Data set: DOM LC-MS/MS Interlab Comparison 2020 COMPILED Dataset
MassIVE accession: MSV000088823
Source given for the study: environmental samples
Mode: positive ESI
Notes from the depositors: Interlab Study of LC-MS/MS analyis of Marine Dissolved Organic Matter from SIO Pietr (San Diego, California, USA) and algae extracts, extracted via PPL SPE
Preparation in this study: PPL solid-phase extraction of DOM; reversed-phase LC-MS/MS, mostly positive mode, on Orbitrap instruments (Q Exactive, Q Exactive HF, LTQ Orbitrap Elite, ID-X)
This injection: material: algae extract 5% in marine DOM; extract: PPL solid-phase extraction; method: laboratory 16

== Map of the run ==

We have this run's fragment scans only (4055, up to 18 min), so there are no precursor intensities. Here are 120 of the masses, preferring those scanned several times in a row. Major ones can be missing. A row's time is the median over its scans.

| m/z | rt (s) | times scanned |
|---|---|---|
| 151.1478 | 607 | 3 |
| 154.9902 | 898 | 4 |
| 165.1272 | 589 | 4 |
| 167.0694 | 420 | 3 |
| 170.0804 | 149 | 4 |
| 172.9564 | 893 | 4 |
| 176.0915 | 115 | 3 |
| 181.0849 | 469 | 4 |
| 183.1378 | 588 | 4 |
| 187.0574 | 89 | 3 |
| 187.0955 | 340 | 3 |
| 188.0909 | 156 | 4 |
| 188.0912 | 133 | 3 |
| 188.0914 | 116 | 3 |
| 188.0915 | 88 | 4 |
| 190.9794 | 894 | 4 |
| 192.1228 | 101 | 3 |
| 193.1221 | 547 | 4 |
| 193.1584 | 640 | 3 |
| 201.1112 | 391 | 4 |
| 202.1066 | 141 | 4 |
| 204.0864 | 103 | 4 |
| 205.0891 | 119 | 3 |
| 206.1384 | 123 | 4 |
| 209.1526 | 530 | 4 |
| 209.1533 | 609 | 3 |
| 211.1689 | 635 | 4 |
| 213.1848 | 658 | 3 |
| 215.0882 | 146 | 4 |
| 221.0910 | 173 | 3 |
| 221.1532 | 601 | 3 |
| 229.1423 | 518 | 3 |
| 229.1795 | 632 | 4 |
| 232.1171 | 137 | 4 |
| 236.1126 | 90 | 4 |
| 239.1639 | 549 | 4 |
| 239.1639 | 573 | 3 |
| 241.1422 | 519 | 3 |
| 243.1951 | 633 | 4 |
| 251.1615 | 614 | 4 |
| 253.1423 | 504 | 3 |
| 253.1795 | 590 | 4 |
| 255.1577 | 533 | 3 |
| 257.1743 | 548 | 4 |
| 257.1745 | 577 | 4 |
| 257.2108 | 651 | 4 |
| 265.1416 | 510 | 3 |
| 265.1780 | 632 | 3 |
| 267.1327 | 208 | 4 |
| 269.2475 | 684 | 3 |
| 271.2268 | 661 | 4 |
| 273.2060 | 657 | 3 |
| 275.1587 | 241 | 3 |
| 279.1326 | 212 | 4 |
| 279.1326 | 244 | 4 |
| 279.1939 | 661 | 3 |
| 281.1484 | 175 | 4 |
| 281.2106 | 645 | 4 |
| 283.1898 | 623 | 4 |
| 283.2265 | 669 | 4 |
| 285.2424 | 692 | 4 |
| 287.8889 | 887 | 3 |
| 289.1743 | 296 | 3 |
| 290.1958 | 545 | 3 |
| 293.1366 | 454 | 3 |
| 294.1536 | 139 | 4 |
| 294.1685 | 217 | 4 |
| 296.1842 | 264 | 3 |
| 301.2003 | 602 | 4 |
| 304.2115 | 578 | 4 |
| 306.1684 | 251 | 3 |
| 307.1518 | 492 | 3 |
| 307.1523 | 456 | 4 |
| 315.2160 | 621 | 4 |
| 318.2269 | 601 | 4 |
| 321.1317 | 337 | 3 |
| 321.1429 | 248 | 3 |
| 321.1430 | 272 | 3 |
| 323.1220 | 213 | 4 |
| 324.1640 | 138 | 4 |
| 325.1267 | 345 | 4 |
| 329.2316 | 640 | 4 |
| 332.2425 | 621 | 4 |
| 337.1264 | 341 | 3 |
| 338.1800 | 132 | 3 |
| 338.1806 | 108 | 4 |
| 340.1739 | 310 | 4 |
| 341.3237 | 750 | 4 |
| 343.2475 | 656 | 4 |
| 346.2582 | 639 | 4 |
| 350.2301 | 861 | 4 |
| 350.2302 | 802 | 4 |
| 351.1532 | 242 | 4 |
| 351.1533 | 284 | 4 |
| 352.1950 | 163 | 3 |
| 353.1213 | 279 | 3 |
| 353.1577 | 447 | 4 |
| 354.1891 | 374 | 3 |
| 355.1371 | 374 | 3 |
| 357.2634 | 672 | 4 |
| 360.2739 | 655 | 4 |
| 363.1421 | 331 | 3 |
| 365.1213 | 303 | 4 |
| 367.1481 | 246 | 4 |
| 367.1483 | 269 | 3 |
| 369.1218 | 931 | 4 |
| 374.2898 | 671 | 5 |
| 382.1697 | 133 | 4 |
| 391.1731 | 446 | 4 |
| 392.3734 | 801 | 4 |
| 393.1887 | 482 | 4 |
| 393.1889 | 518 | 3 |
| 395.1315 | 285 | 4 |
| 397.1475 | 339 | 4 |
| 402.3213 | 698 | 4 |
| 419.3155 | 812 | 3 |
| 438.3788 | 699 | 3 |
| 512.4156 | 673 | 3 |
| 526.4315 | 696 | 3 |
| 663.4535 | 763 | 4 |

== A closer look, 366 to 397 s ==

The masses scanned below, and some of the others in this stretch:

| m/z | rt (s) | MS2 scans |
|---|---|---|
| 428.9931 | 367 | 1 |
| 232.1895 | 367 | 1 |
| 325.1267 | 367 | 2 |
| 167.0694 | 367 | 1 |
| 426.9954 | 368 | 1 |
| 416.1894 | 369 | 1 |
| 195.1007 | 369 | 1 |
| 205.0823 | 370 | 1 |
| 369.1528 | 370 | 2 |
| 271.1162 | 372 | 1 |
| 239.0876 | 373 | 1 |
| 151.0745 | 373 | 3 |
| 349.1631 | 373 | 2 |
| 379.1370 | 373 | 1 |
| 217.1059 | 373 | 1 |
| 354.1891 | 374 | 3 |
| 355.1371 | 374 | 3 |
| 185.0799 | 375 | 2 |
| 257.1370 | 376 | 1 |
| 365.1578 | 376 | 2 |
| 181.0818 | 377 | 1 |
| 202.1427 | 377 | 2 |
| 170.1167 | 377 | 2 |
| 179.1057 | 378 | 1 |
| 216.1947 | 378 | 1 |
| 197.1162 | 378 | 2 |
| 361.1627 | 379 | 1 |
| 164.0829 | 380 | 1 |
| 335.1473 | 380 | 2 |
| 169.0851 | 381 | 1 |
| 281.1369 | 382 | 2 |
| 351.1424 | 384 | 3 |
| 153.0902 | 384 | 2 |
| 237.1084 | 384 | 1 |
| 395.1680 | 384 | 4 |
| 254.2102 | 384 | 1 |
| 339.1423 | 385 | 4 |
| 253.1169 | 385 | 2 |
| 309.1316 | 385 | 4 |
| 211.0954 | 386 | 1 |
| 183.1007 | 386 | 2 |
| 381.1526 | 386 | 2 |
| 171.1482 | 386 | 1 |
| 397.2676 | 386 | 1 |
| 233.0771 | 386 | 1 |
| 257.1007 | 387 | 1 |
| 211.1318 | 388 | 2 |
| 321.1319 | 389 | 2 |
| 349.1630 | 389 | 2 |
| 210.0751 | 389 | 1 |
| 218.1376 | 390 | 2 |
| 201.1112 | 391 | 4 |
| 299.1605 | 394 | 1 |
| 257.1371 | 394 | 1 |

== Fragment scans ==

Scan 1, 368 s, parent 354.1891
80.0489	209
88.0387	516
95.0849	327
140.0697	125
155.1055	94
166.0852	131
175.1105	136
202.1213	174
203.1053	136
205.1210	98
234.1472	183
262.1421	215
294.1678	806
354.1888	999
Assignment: Likely formula C18H27NO6 ([M+H]+, ion C18H28NO6+). Confidence 0.97.
Assigned peaks: 80.0489 C5H6N+ | 88.0387 C3H6NO2+ | 95.0849 C7H11+ | 140.0697 C7H10NO2+ | 155.1055 C9H15O2+ | 166.0852 C9H12NO2+ | 175.1105 C12H15O+ | 202.1213 C13H16NO+ | 203.1053 C13H15O2+ | 205.1210 C13H17O2+ | 234.1472 C14H20NO2+ | 262.1421 C15H20NO3+ loss of C3H8O3 | 294.1678 C16H24NO4+ loss of C2H4O2 | 354.1888 C18H28NO6+ precursor
Candidates for C18H27NO6 [M+H]+, with the chance of each: COC(=O)CC1C(C(C)=CC=CC(C)C(=O)OC)CNC1C(=O)OC (in silico) 0.14 | not listed 0.86

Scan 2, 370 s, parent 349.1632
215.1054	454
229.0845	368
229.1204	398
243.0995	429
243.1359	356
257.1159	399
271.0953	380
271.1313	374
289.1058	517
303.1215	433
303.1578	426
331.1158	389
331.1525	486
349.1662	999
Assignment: The ion is C19H25O6+. Confidence 1.00.
Assigned peaks: 215.1054 C14H15O2+ | 229.0845 C14H13O3+ | 229.1204 C15H17O2+ | 243.0995 C15H15O3+ | 243.1359 C16H19O2+ | 257.1159 C16H17O3+ loss of C3H8O3 | 271.0953 C16H15O4+ | 271.1313 C17H19O3+ loss of C2H6O3 | 289.1058 C16H17O5+ loss of C3H8O | 303.1215 C17H19O5+ loss of C2H6O | 303.1578 C18H23O4+ loss of CH2O2 | 331.1525 C19H23O5+ loss of H2O | 349.1662 C19H25O6+ precursor

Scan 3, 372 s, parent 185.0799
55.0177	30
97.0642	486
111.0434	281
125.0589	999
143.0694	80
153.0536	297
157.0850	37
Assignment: Level 3: related to the [M+H]+ ion of 2,6-Dimethoxy-4-methylphenol, COc1cc(C)cc(OC)c1O, with +O (+15.9949 Da). Likely C9H12O4, observed as [M+H]+. The link is tentative.
Assigned peaks: 55.0177 C3H3O+ | 97.0642 C6H9O+ loss of C3H4O3 | 111.0434 C6H7O2+ loss of C3H6O2 | 125.0589 C7H9O2+ loss of C2H4O2 | 153.0536 C8H9O3+ loss of CH4O

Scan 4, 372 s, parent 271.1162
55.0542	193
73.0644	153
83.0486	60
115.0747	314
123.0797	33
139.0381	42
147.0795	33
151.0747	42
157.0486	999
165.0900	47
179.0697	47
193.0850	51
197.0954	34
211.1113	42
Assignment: Likely formula C13H18O6 ([M+H]+, ion C13H19O6+). Confidence 0.88.
Assigned peaks: 55.0542 C4H7+ | 73.0644 C4H9O+ | 83.0486 C5H7O+ | 115.0747 C6H11O2+ | 139.0381 C7H7O3+ | 151.0747 C9H11O2+ | 157.0486 C7H9O4+ | 165.0900 C10H13O2+ | 179.0697 C10H11O3+ loss of C3H8O3 | 193.0850 C11H13O3+ loss of C2H6O3

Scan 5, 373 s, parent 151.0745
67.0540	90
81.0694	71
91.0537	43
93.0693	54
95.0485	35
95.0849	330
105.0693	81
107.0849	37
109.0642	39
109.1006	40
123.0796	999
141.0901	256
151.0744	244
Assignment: The ion is C9H11O2+. Confidence 1.00.
Assigned peaks: 67.0540 C5H7+ loss of C4H4O2 | 81.0694 C6H9+ loss of C3H2O2 | 91.0537 C7H7+ loss of C2H4O2 | 93.0693 C7H9+ loss of C2H2O2 | 95.0849 C7H11+ loss of C2O2 | 105.0693 C8H9+ loss of CH2O2 | 123.0796 C8H11O+ loss of CO | 151.0744 C9H11O2+ precursor

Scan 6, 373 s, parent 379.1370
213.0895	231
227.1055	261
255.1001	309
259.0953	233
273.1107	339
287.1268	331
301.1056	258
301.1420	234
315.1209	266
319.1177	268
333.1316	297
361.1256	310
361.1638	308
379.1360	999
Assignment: The ion is C19H23O8+. Confidence 0.99.
Assigned peaks: 213.0895 C14H13O2+ | 227.1055 C15H15O2+ | 255.1001 C16H15O3+ | 259.0953 C15H15O4+ | 273.1107 C16H17O4+ | 287.1268 C17H19O4+ loss of C2H4O4 | 301.1056 C17H17O5+ loss of C2H6O3 | 301.1420 C18H21O4+ loss of CH2O4 | 315.1209 C18H19O5+ loss of CH2O2 + H2O | 319.1177 C17H19O6+ loss of C2H4O2 | 333.1316 C18H21O6+ loss of CH2O2 | 361.1256 C19H21O7+ loss of H2O | 379.1360 C19H23O8+ precursor

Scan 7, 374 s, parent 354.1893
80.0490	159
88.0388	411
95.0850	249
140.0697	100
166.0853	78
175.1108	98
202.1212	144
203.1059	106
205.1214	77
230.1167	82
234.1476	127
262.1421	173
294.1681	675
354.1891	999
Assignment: Likely formula C18H27NO6 ([M+H]+, ion C18H28NO6+). Confidence 0.97.
Assigned peaks: 80.0490 C5H6N+ | 88.0388 C3H6NO2+ | 95.0850 C7H11+ | 140.0697 C7H10NO2+ | 166.0853 C9H12NO2+ | 175.1108 C12H15O+ | 202.1212 C13H16NO+ | 203.1059 C13H15O2+ | 205.1214 C13H17O2+ | 234.1476 C14H20NO2+ | 262.1421 C15H20NO3+ loss of C3H8O3 | 294.1681 C16H24NO4+ loss of C2H4O2 | 354.1891 C18H28NO6+ precursor
Candidates for C18H27NO6 [M+H]+, with the chance of each: COC(=O)CC1C(C(C)=CC=CC(C)C(=O)OC)CNC1C(=O)OC (in silico) 0.14 | not listed 0.86

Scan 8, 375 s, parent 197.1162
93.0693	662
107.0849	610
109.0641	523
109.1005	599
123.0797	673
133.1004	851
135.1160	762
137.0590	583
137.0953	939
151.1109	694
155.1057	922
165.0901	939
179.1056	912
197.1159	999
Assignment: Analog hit: Methyl jasmonate | CCC=CCC1C(=O)CCC1CC(=O)OC | [M+H]+ | delta -28.0313 | -C2H4. Formula C11H16O3, [M+H]+. The link is tentative.
Assigned peaks: 93.0693 C7H9+ | 107.0849 C8H11+ loss of C3H6O3 | 109.0641 C7H9O+ loss of C4H8O2 | 109.1005 C8H13+ loss of C3H4O3 | 123.0797 C8H11O+ loss of C3H6O2 | 133.1004 C10H13+ loss of CH2O2 + H2O | 137.0590 C8H9O2+ loss of C3H8O | 137.0953 C9H13O+ loss of C2H4O2 | 151.1109 C10H15O+ loss of CH2O2 | 165.0901 C10H13O2+ loss of CH4O | 179.1056 C11H15O2+ loss of H2O | 197.1159 C11H17O3+ precursor

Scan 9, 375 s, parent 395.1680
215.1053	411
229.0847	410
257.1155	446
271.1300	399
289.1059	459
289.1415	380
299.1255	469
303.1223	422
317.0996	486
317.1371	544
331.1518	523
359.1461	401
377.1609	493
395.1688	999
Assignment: Likely formula C20H26O8 ([M+H]+, ion C20H27O8+). Confidence 0.95.
Assigned peaks: 215.1053 C14H15O2+ | 229.0847 C14H13O3+ | 257.1155 C16H17O3+ | 289.1059 C16H17O5+ | 289.1415 C17H21O4+ | 299.1255 C18H19O4+ | 303.1223 C17H19O5+ loss of C3H8O3 | 317.0996 C17H17O6+ | 317.1371 C18H21O5+ loss of C2H6O3 | 331.1518 C19H23O5+ loss of CH2O2 + H2O | 359.1461 C20H23O6+ loss of 2 H2O | 377.1609 C20H25O7+ loss of H2O | 395.1688 C20H27O8+ precursor

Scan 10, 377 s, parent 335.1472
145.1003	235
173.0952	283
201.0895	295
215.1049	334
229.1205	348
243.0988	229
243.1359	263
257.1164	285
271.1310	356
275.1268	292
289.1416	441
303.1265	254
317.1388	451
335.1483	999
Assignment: The ion is C18H23O6+. Confidence 1.00.
Assigned peaks: 145.1003 C11H13+ | 173.0952 C12H13O+ | 201.0895 C13H13O2+ | 215.1049 C14H15O2+ | 229.1205 C15H17O2+ | 243.1359 C16H19O2+ loss of C2H4O4 | 257.1164 C16H17O3+ loss of C2H6O3 | 271.1310 C17H19O3+ loss of CH2O2 + H2O | 275.1268 C16H19O4+ loss of C2H4O2 | 289.1416 C17H21O4+ loss of CH2O2 | 317.1388 C18H21O5+ loss of H2O | 335.1483 C18H23O6+ precursor

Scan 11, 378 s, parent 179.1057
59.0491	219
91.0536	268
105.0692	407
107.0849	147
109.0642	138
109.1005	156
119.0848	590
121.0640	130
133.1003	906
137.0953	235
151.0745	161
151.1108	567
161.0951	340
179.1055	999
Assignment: The ion is C11H15O2+. Confidence 1.00.
Assigned peaks: 59.0491 C3H7O+ | 91.0536 C7H7+ loss of C4H8O2 | 105.0692 C8H9+ loss of C3H6O2 | 107.0849 C8H11+ loss of C3H4O2 | 109.0642 C7H9O+ loss of C4H6O | 109.1005 C8H13+ loss of C3H2O2 | 119.0848 C9H11+ loss of C2H4O2 | 121.0640 C8H9O+ loss of C3H6O | 133.1003 C10H13+ loss of CH2O2 | 137.0953 C9H13O+ loss of C2H2O | 151.0745 C9H11O2+ loss of C2H4 | 151.1108 C10H15O+ loss of CO | 161.0951 C11H13O+ loss of H2O | 179.1055 C11H15O2+ precursor

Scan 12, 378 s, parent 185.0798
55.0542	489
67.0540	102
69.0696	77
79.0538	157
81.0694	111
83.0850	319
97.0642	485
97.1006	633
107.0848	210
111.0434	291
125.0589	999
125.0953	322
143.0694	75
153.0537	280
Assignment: Likely formula C9H12O4 ([M+H]+, ion C9H13O4+). Confidence 0.84.
Assigned peaks: 55.0542 C4H7+ | 67.0540 C5H7+ | 69.0696 C5H9+ | 79.0538 C6H7+ | 81.0694 C6H9+ | 83.0850 C6H11+ | 97.0642 C6H9O+ loss of C3H4O3 | 97.1006 C7H13+ loss of C2O4 | 107.0848 C8H11+ loss of CH2O4 | 111.0434 C6H7O2+ loss of C3H6O2 | 125.0589 C7H9O2+ loss of C2H4O2 | 143.0694 C7H11O3+ loss of C2H2O | 153.0537 C8H9O3+ loss of CH4O

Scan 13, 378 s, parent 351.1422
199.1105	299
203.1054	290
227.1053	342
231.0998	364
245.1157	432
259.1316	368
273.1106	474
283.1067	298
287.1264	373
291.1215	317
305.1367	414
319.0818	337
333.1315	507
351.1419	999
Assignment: The ion is C18H23O7+. Confidence 1.00.
Assigned peaks: 199.1105 C14H15O+ | 203.1054 C13H15O2+ | 227.1053 C15H15O2+ | 231.0998 C14H15O3+ | 245.1157 C15H17O3+ | 259.1316 C16H19O3+ loss of C2H4O4 | 273.1106 C16H17O4+ loss of C2H6O3 | 287.1264 C17H19O4+ loss of CH2O2 + H2O | 291.1215 C16H19O5+ loss of C2H4O2 | 305.1367 C17H21O5+ loss of CH2O2 | 333.1315 C18H21O6+ loss of H2O | 351.1419 C18H23O7+ precursor

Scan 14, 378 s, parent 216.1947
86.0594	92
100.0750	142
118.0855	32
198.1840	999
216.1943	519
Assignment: Likely formula C12H25NO2 ([M+H]+, ion C12H26NO2+). Confidence 0.98.
Assigned peaks: 86.0594 C4H8NO+ | 100.0750 C5H10NO+ | 198.1840 C12H24NO+ loss of H2O | 216.1943 C12H26NO2+ precursor

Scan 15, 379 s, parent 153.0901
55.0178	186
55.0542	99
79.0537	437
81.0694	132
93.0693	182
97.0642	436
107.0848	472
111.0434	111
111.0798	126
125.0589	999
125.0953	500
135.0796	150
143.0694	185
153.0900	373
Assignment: The ion is C9H13O2+. Confidence 1.00.
Assigned peaks: 55.0178 C3H3O+ loss of C6H10O | 55.0542 C4H7+ loss of C5H6O2 | 79.0537 C6H7+ loss of C3H6O2 | 81.0694 C6H9+ loss of C3H4O2 | 93.0693 C7H9+ loss of C2H4O2 | 97.0642 C6H9O+ loss of C3H4O | 107.0848 C8H11+ loss of CH2O2 | 111.0434 C6H7O2+ loss of C3H6 | 111.0798 C7H11O+ loss of C2H2O | 125.0589 C7H9O2+ loss of C2H4 | 125.0953 C8H13O+ loss of CO | 135.0796 C9H11O+ loss of H2O | 153.0900 C9H13O2+ precursor

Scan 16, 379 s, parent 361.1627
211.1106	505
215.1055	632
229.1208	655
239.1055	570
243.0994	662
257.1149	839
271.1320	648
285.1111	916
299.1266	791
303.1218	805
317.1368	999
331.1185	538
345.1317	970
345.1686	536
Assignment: The ion is C20H25O6+. Possibly formed in the source. Confidence 0.99.
Assigned peaks: 211.1106 C15H15O+ | 215.1055 C14H15O2+ | 229.1208 C15H17O2+ | 239.1055 C16H15O2+ | 243.0994 C15H15O3+ | 257.1149 C16H17O3+ | 271.1320 C17H19O3+ loss of C3H6O3 | 285.1111 C17H17O4+ loss of C3H8O2 | 299.1266 C18H19O4+ loss of C2H6O2 | 303.1218 C17H19O5+ loss of C3H6O | 317.1368 C18H21O5+ loss of C2H4O | 331.1185 C18H19O6+ loss of C2H6 | 345.1317 C19H21O6+ loss of CH4

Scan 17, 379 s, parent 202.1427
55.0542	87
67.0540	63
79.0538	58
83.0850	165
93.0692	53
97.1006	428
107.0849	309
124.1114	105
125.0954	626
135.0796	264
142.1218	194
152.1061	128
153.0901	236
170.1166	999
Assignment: Likely formula C10H19NO3 ([M+H]+, ion C10H20NO3+). Confidence 0.99. Likely class: Fatty Acyls.
Assigned peaks: 55.0542 C4H7+ | 67.0540 C5H7+ | 79.0538 C6H7+ | 83.0850 C6H11+ | 93.0692 C7H9+ | 97.1006 C7H13+ | 107.0849 C8H11+ | 124.1114 C8H14N+ loss of C2H6O3 | 125.0954 C8H13O+ loss of C2H7NO2 | 135.0796 C9H11O+ | 142.1218 C8H16NO+ loss of C2H4O2 | 152.1061 C9H14NO+ | 153.0901 C9H13O2+ | 170.1166 C9H16NO2+ loss of CH4O
Candidates for C10H19NO3 [M+H]+, with the chance of each: methyl 9-amino-9-oxononanoate, COC(=O)CCCCCCCC(N)=O 0.42 | 10-amino-10-oxodecanoic acid, NC(=O)CCCCCCCCC(=O)O 0.03 | 8-amino-3,6-dimethyl-8-oxooctanoic acid, CC(CCC(C)CC(=O)O)CC(N)=O 0.03 | not listed 0.52

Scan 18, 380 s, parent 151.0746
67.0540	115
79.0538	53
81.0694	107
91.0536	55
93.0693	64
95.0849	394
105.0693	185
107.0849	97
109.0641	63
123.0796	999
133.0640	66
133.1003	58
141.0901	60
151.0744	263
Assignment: The ion is C9H11O2+. Confidence 1.00.
Assigned peaks: 67.0540 C5H7+ loss of C4H4O2 | 79.0538 C6H7+ loss of C3H4O2 | 81.0694 C6H9+ loss of C3H2O2 | 91.0536 C7H7+ loss of C2H4O2 | 93.0693 C7H9+ loss of C2H2O2 | 95.0849 C7H11+ loss of C2O2 | 105.0693 C8H9+ loss of CH2O2 | 107.0849 C8H11+ loss of CO2 | 109.0641 C7H9O+ loss of C2H2O | 123.0796 C8H11O+ loss of CO | 133.0640 C9H9O+ loss of H2O | 151.0744 C9H11O2+ precursor

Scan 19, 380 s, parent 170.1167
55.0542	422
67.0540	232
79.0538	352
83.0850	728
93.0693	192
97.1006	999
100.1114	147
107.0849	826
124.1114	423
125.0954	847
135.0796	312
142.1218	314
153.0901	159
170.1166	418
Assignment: Level 3: related to the [M+H-H2O]+ ion of Azelaic acid, O=C(O)CCCCCCCC(=O)O, with +HN -O (-0.9840 Da). That gives C9H16NO2+. The link is tentative.
Assigned peaks: 55.0542 C4H7+ | 67.0540 C5H7+ | 79.0538 C6H7+ loss of C3H9NO2 | 83.0850 C6H11+ loss of C3H5NO2 | 93.0693 C7H9+ loss of C2H7NO2 | 97.1006 C7H13+ loss of C2H3NO2 | 100.1114 C6H14N+ loss of C3H2O2 | 107.0849 C8H11+ loss of CH5NO2 | 124.1114 C8H14N+ loss of CH2O2 | 125.0954 C8H13O+ loss of CH3NO | 135.0796 C9H11O+ loss of H2O + NH3 | 170.1166 C9H16NO2+ precursor

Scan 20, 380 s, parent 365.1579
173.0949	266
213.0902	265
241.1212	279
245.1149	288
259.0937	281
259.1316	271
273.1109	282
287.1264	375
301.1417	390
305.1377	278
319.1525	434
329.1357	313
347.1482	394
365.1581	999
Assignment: Likely formula C19H24O7 ([M+H]+, ion C19H25O7+). Confidence 0.95.
Assigned peaks: 173.0949 C12H13O+ | 213.0902 C14H13O2+ | 241.1212 C16H17O2+ | 259.1316 C16H19O3+ | 273.1109 C16H17O4+ loss of C3H8O3 | 287.1264 C17H19O4+ loss of C2H6O3 | 301.1417 C18H21O4+ loss of CH2O2 + H2O | 305.1377 C17H21O5+ loss of C2H4O2 | 319.1525 C18H23O5+ loss of CH2O2 | 329.1357 C19H21O5+ loss of 2 H2O | 347.1482 C19H23O6+ loss of H2O | 365.1581 C19H25O7+ precursor

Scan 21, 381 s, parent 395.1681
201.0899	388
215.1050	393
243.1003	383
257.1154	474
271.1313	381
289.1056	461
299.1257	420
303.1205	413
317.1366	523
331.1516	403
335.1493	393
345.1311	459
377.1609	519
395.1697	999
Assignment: Likely formula C20H26O8 ([M+H]+, ion C20H27O8+). Confidence 0.94.
Assigned peaks: 201.0899 C13H13O2+ | 215.1050 C14H15O2+ | 243.1003 C15H15O3+ | 257.1154 C16H17O3+ | 271.1313 C17H19O3+ | 289.1056 C16H17O5+ | 299.1257 C18H19O4+ | 303.1205 C17H19O5+ loss of C3H8O3 | 317.1366 C18H21O5+ loss of C2H6O3 | 331.1516 C19H23O5+ loss of CH2O2 + H2O | 335.1493 C18H23O6+ loss of C2H4O2 | 345.1311 C19H21O6+ | 377.1609 C20H25O7+ loss of H2O | 395.1697 C20H27O8+ precursor

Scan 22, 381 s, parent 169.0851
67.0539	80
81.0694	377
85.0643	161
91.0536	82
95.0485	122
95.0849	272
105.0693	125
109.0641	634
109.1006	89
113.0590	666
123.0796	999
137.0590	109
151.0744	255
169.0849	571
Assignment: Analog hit: FA 9:2 | [M+H]+ | delta +13.9793 | +O -H2. Formula C9H12O3, [M+H]+. The formula is firmer than the structure.
Assigned peaks: 67.0539 C5H7+ | 81.0694 C6H9+ loss of C3H4O3 | 85.0643 C5H9O+ loss of C4H4O2 | 91.0536 C7H7+ loss of C2H6O3 | 95.0485 C6H7O+ loss of C3H6O2 | 95.0849 C7H11+ loss of C2H2O3 | 109.0641 C7H9O+ loss of C2H4O2 | 113.0590 C6H9O2+ loss of C3H4O | 123.0796 C8H11O+ loss of CH2O2 | 151.0744 C9H11O2+ loss of H2O | 169.0849 C9H13O3+ precursor

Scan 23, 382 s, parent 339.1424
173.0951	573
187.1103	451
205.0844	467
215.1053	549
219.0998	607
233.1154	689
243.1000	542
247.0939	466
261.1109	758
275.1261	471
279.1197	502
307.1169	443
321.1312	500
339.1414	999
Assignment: Likely formula C17H22O7 ([M+H]+, ion C17H23O7+). Confidence 0.97.
Assigned peaks: 173.0951 C12H13O+ | 187.1103 C13H15O+ | 205.0844 C12H13O3+ | 215.1053 C14H15O2+ | 219.0998 C13H15O3+ | 233.1154 C14H17O3+ | 243.1000 C15H15O3+ | 261.1109 C15H17O4+ loss of C2H6O3 | 275.1261 C16H19O4+ loss of CH2O2 + H2O | 307.1169 C16H19O6+ loss of CH4O | 321.1312 C17H21O6+ loss of H2O | 339.1414 C17H23O7+ precursor

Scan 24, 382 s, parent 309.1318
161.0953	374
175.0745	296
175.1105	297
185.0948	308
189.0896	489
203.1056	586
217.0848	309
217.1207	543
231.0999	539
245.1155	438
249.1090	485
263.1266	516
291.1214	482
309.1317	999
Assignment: Likely formula C16H20O6 ([M+H]+, ion C16H21O6+). Confidence 0.91.
Assigned peaks: 161.0953 C11H13O+ | 175.0745 C11H11O2+ | 175.1105 C12H15O+ | 185.0948 C13H13O+ | 189.0896 C12H13O2+ | 203.1056 C13H15O2+ | 217.0848 C13H13O3+ loss of C3H8O3 | 217.1207 C14H17O2+ loss of C2H4O4 | 231.0999 C14H15O3+ loss of C2H6O3 | 245.1155 C15H17O3+ loss of CH2O2 + H2O | 263.1266 C15H19O4+ loss of CH2O2 | 291.1214 C16H19O5+ loss of H2O | 309.1317 C16H21O6+ precursor

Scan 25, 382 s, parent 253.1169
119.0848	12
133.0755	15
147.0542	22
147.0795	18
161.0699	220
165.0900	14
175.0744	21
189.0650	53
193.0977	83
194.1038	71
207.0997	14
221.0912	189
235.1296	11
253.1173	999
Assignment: Likely formula C12H16N2O4 ([M+H]+, ion C12H17N2O4+). Confidence 0.99.
Assigned peaks: 119.0848 C9H11+ | 133.0755 C8H9N2+ | 147.0542 C8H7N2O+ | 147.0795 C10H11O+ | 161.0699 C9H9N2O+ loss of C3H8O3 | 165.0900 C10H13O2+ loss of C2H4N2O2 | 175.0744 C11H11O2+ loss of CH6N2O2 | 189.0650 C10H9N2O2+ | 193.0977 C10H13N2O2+ loss of C2H4O2 | 194.1038 C10H14N2O2+• | 221.0912 C11H13N2O3+ loss of CH4O | 253.1173 C12H17N2O4+ precursor

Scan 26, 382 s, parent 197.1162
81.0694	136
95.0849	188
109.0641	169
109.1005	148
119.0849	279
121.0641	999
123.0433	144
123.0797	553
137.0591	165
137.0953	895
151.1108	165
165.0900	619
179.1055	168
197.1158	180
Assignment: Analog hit: Methyl jasmonate | CCC=CCC1C(=O)CCC1CC(=O)OC | [M+H]+ | delta -28.0313 | -C2H4. Formula C11H16O3, [M+H]+. The formula is firmer than the structure.
Assigned peaks: 81.0694 C6H9+ | 95.0849 C7H11+ | 109.0641 C7H9O+ loss of C4H8O2 | 109.1005 C8H13+ loss of C3H4O3 | 119.0849 C9H11+ loss of C2H6O3 | 121.0641 C8H9O+ loss of C3H8O2 | 123.0433 C7H7O2+ loss of C4H10O | 123.0797 C8H11O+ loss of C3H6O2 | 137.0591 C8H9O2+ loss of C3H8O | 137.0953 C9H13O+ loss of C2H4O2 | 151.1108 C10H15O+ loss of CH2O2 | 165.0900 C10H13O2+ loss of CH4O | 179.1055 C11H15O2+ loss of H2O | 197.1158 C11H17O3+ precursor

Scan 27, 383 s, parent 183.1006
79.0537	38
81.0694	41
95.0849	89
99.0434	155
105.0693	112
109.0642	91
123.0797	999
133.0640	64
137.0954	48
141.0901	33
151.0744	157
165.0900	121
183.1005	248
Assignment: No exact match. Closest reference: Vanylglycol, COc1cc(C(O)CO)ccc1O ([M+H-H2O]+ 167.0703), shifted by +16.0313 (+CH4). That gives C10H15O3+. The formula is firmer than the structure.
Assigned peaks: 79.0537 C6H7+ | 95.0849 C7H11+ loss of C3H4O3 | 109.0642 C7H9O+ loss of C3H6O2 | 123.0797 C8H11O+ loss of C2H4O2 | 137.0954 C9H13O+ loss of CH2O2 | 141.0901 C8H13O2+ loss of C2H2O | 151.0744 C9H11O2+ loss of CH4O | 165.0900 C10H13O2+ loss of H2O | 183.1005 C10H15O3+ precursor

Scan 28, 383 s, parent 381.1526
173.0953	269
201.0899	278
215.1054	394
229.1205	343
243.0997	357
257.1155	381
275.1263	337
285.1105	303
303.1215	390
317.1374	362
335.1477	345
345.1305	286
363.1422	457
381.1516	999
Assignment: Likely formula C19H24O8 ([M+H]+, ion C19H25O8+). Confidence 0.92.
Assigned peaks: 173.0953 C12H13O+ | 201.0899 C13H13O2+ | 215.1054 C14H15O2+ | 229.1205 C15H17O2+ | 243.0997 C15H15O3+ | 257.1155 C16H17O3+ | 275.1263 C16H19O4+ | 285.1105 C17H17O4+ | 303.1215 C17H19O5+ loss of C2H6O3 | 317.1374 C18H21O5+ loss of CH2O2 + H2O | 335.1477 C18H23O6+ loss of CH2O2 | 345.1305 C19H21O6+ loss of 2 H2O | 363.1422 C19H23O7+ loss of H2O | 381.1516 C19H25O8+ precursor

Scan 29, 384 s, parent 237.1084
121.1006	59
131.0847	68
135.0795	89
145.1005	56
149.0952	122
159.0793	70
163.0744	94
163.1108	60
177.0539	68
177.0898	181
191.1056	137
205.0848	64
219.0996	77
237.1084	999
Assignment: The ion is C11H18NaO4+. This ion alone may not settle the call. Confidence 0.91.
Assigned peaks: 121.1006 C9H13+ | 131.0847 C10H11+ | 135.0795 C9H11O+ | 145.1005 C11H13+ | 149.0952 C10H13O+ | 159.0793 C11H11O+ | 163.0744 C10H11O2+ | 163.1108 C11H15O+ | 177.0898 C11H13O2+ | 219.0996 C11H16NaO3+ loss of H2O | 237.1084 C11H18NaO4+ precursor

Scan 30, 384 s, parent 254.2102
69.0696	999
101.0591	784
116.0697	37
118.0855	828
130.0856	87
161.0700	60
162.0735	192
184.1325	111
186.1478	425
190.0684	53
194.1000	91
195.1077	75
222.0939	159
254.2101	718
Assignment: The ion is C15H28NO2+. Confidence 1.00.
Assigned peaks: 69.0696 C5H9+ | 101.0591 C5H9O2+ | 118.0855 C5H12NO2+ | 130.0856 C6H12NO2+ | 184.1325 C10H18NO2+ loss of C5H10 | 186.1478 C10H20NO2+ loss of C5H8 | 254.2101 C15H28NO2+ precursor

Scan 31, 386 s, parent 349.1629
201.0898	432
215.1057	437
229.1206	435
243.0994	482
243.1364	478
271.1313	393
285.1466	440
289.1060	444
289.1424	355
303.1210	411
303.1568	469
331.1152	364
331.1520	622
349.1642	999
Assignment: The ion is C19H25O6+. Confidence 1.00.
Assigned peaks: 201.0898 C13H13O2+ | 215.1057 C14H15O2+ | 229.1206 C15H17O2+ | 243.0994 C15H15O3+ | 243.1364 C16H19O2+ | 271.1313 C17H19O3+ loss of C2H6O3 | 285.1466 C18H21O3+ loss of CH2O2 + H2O | 289.1060 C16H17O5+ loss of C3H8O | 289.1424 C17H21O4+ loss of C2H4O2 | 303.1210 C17H19O5+ loss of C2H6O | 303.1568 C18H23O4+ loss of CH2O2 | 331.1520 C19H23O5+ loss of H2O | 349.1642 C19H25O6+ precursor

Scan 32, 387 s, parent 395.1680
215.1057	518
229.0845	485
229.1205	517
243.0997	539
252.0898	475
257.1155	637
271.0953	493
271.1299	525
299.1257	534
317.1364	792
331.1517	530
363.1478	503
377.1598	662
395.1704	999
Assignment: Likely formula C20H26O8 ([M+H]+, ion C20H27O8+). Confidence 0.93.
Assigned peaks: 215.1057 C14H15O2+ | 229.0845 C14H13O3+ | 229.1205 C15H17O2+ | 243.0997 C15H15O3+ | 257.1155 C16H17O3+ | 299.1257 C18H19O4+ | 317.1364 C18H21O5+ loss of C2H6O3 | 331.1517 C19H23O5+ loss of CH2O2 + H2O | 377.1598 C20H25O7+ loss of H2O | 395.1704 C20H27O8+ precursor

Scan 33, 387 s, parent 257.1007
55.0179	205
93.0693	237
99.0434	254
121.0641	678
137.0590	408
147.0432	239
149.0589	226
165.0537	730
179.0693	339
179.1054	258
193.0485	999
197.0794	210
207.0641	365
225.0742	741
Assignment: Likely formula C12H16O6 ([M+H]+, ion C12H17O6+). Confidence 0.96.
Assigned peaks: 55.0179 C3H3O+ | 93.0693 C7H9+ | 99.0434 C5H7O2+ | 121.0641 C8H9O+ | 137.0590 C8H9O2+ | 147.0432 C9H7O2+ | 149.0589 C9H9O2+ | 165.0537 C9H9O3+ loss of C3H8O3 | 179.0693 C10H11O3+ loss of C2H6O3 | 179.1054 C11H15O2+ loss of CH2O4 | 193.0485 C10H9O4+ | 197.0794 C10H13O4+ loss of C2H4O2 | 207.0641 C11H11O4+ | 225.0742 C11H13O5+ loss of CH4O

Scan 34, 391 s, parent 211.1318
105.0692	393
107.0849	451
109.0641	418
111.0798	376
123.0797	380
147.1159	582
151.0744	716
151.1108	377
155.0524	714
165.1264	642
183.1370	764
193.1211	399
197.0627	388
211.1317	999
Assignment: The ion is C12H19O3+. Confidence 1.00.
Assigned peaks: 105.0692 C8H9+ | 107.0849 C8H11+ | 109.0641 C7H9O+ | 111.0798 C7H11O+ | 123.0797 C8H11O+ loss of C4H8O2 | 147.1159 C11H15+ loss of CH2O2 + H2O | 151.0744 C9H11O2+ loss of C3H8O | 151.1108 C10H15O+ loss of C2H4O2 | 165.1264 C11H17O+ loss of CH2O2 | 183.1370 C11H19O2+ loss of CO | 193.1211 C12H17O2+ loss of H2O | 211.1317 C12H19O3+ precursor

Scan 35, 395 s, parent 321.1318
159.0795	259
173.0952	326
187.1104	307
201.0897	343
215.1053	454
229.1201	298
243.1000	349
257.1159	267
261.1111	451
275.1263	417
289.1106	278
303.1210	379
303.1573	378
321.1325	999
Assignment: The ion is C17H21O6+. Confidence 1.00.
Assigned peaks: 159.0795 C11H11O+ | 173.0952 C12H13O+ | 187.1104 C13H15O+ | 201.0897 C13H13O2+ | 215.1053 C14H15O2+ | 243.1000 C15H15O3+ loss of C2H6O3 | 257.1159 C16H17O3+ loss of CH2O2 + H2O | 261.1111 C15H17O4+ loss of C2H4O2 | 275.1263 C16H19O4+ loss of CH2O2 | 303.1210 C17H19O5+ loss of H2O | 321.1325 C17H21O6+ precursor

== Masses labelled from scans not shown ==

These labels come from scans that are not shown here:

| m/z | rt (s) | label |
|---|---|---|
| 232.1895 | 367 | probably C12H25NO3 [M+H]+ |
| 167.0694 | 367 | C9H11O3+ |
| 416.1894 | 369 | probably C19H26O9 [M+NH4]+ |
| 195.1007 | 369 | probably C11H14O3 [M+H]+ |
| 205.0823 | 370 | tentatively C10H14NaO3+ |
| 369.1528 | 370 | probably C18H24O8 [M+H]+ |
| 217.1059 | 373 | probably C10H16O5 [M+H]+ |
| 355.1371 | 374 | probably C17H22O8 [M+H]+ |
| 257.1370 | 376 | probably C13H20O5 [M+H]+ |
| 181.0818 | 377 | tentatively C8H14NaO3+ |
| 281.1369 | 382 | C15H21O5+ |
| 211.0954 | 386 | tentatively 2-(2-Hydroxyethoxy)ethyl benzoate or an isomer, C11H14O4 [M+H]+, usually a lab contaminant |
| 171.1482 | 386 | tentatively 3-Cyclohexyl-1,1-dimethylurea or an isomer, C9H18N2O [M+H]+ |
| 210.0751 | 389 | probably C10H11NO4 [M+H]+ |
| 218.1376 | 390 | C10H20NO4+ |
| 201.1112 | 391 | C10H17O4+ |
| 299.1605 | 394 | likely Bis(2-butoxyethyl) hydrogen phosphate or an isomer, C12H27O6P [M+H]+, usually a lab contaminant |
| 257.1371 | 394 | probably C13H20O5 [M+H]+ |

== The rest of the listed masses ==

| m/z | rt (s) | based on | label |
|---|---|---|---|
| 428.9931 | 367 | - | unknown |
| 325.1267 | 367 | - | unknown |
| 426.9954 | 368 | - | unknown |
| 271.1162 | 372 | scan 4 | probably C13H18O6 [M+H]+ |
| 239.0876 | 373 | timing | probably [M+Na]+ of the molecule that gives 217.1059 (C10H16O5) |
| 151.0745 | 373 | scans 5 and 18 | C9H11O2+ |
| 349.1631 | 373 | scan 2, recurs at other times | C19H25O6+ (perhaps background, or a peak's tail) |
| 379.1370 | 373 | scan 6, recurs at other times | C19H23O8+ (perhaps background, or a peak's tail) |
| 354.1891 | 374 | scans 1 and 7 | probably C18H27NO6 [M+H]+ |
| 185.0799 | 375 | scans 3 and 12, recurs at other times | probably C9H12O4 [M+H]+ (perhaps background, or a peak's tail) |
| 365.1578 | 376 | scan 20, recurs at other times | probably C19H24O7 [M+H]+ (perhaps background, or a peak's tail) |
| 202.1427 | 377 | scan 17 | probably C10H19NO3 [M+H]+ |
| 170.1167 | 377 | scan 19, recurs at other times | C9H16NO2+ (perhaps background, or a peak's tail) |
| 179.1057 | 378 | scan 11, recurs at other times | C11H15O2+ (perhaps background, or a peak's tail) |
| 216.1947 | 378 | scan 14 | probably C12H25NO2 [M+H]+ |
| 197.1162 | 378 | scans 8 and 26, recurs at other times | probably C11H16O3 [M+H]+ (perhaps background, or a peak's tail) |
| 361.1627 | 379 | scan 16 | C20H25O6+ |
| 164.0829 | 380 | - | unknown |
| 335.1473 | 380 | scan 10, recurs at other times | C18H23O6+ (perhaps background, or a peak's tail) |
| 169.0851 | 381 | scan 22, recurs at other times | probably C9H12O3 [M+H]+ (perhaps background, or a peak's tail) |
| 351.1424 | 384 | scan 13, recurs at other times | C18H23O7+ (perhaps background, or a peak's tail) |
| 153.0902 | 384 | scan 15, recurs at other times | C9H13O2+ (perhaps background, or a peak's tail) |
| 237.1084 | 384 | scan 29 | probably C11H18NaO4+ |
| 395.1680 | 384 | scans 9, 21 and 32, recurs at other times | probably C20H26O8 [M+H]+ (perhaps background, or a peak's tail) |
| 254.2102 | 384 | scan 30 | C15H28NO2+ |
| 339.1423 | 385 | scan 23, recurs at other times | probably C17H22O7 [M+H]+ (perhaps background, or a peak's tail) |
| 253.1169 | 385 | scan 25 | probably C12H16N2O4 [M+H]+ |
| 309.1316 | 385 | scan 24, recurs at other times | probably C16H20O6 [M+H]+ (perhaps background, or a peak's tail) |
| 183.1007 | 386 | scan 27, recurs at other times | C10H15O3+ (perhaps background, or a peak's tail) |
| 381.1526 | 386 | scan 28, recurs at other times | probably C19H24O8 [M+H]+ (perhaps background, or a peak's tail) |
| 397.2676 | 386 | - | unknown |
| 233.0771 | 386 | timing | probably [M+Na]+ of the molecule that gives 211.0954 (tentatively 2-(2-Hydroxyethoxy)ethyl benzoate or an isomer), usually a lab contaminant |
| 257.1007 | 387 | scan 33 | probably C12H16O6 [M+H]+ |
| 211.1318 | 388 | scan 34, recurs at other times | C12H19O3+ (perhaps background, or a peak's tail) |
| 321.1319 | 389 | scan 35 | C17H21O6+ |
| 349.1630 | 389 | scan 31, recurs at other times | C19H25O6+ (perhaps background, or a peak's tail) |

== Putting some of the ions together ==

- At 373 s, 2 masses probably come from one molecule, C10H16O5: 217.1059 [M+H]+ and 239.0876 [M+Na]+.
- At 386 s, 2 masses probably come from one molecule, tentatively 2-(2-Hydroxyethoxy)ethyl benzoate or an isomer (C11H14O4), usually a lab contaminant: 211.0954 [M+H]+ and 233.0771 [M+Na]+.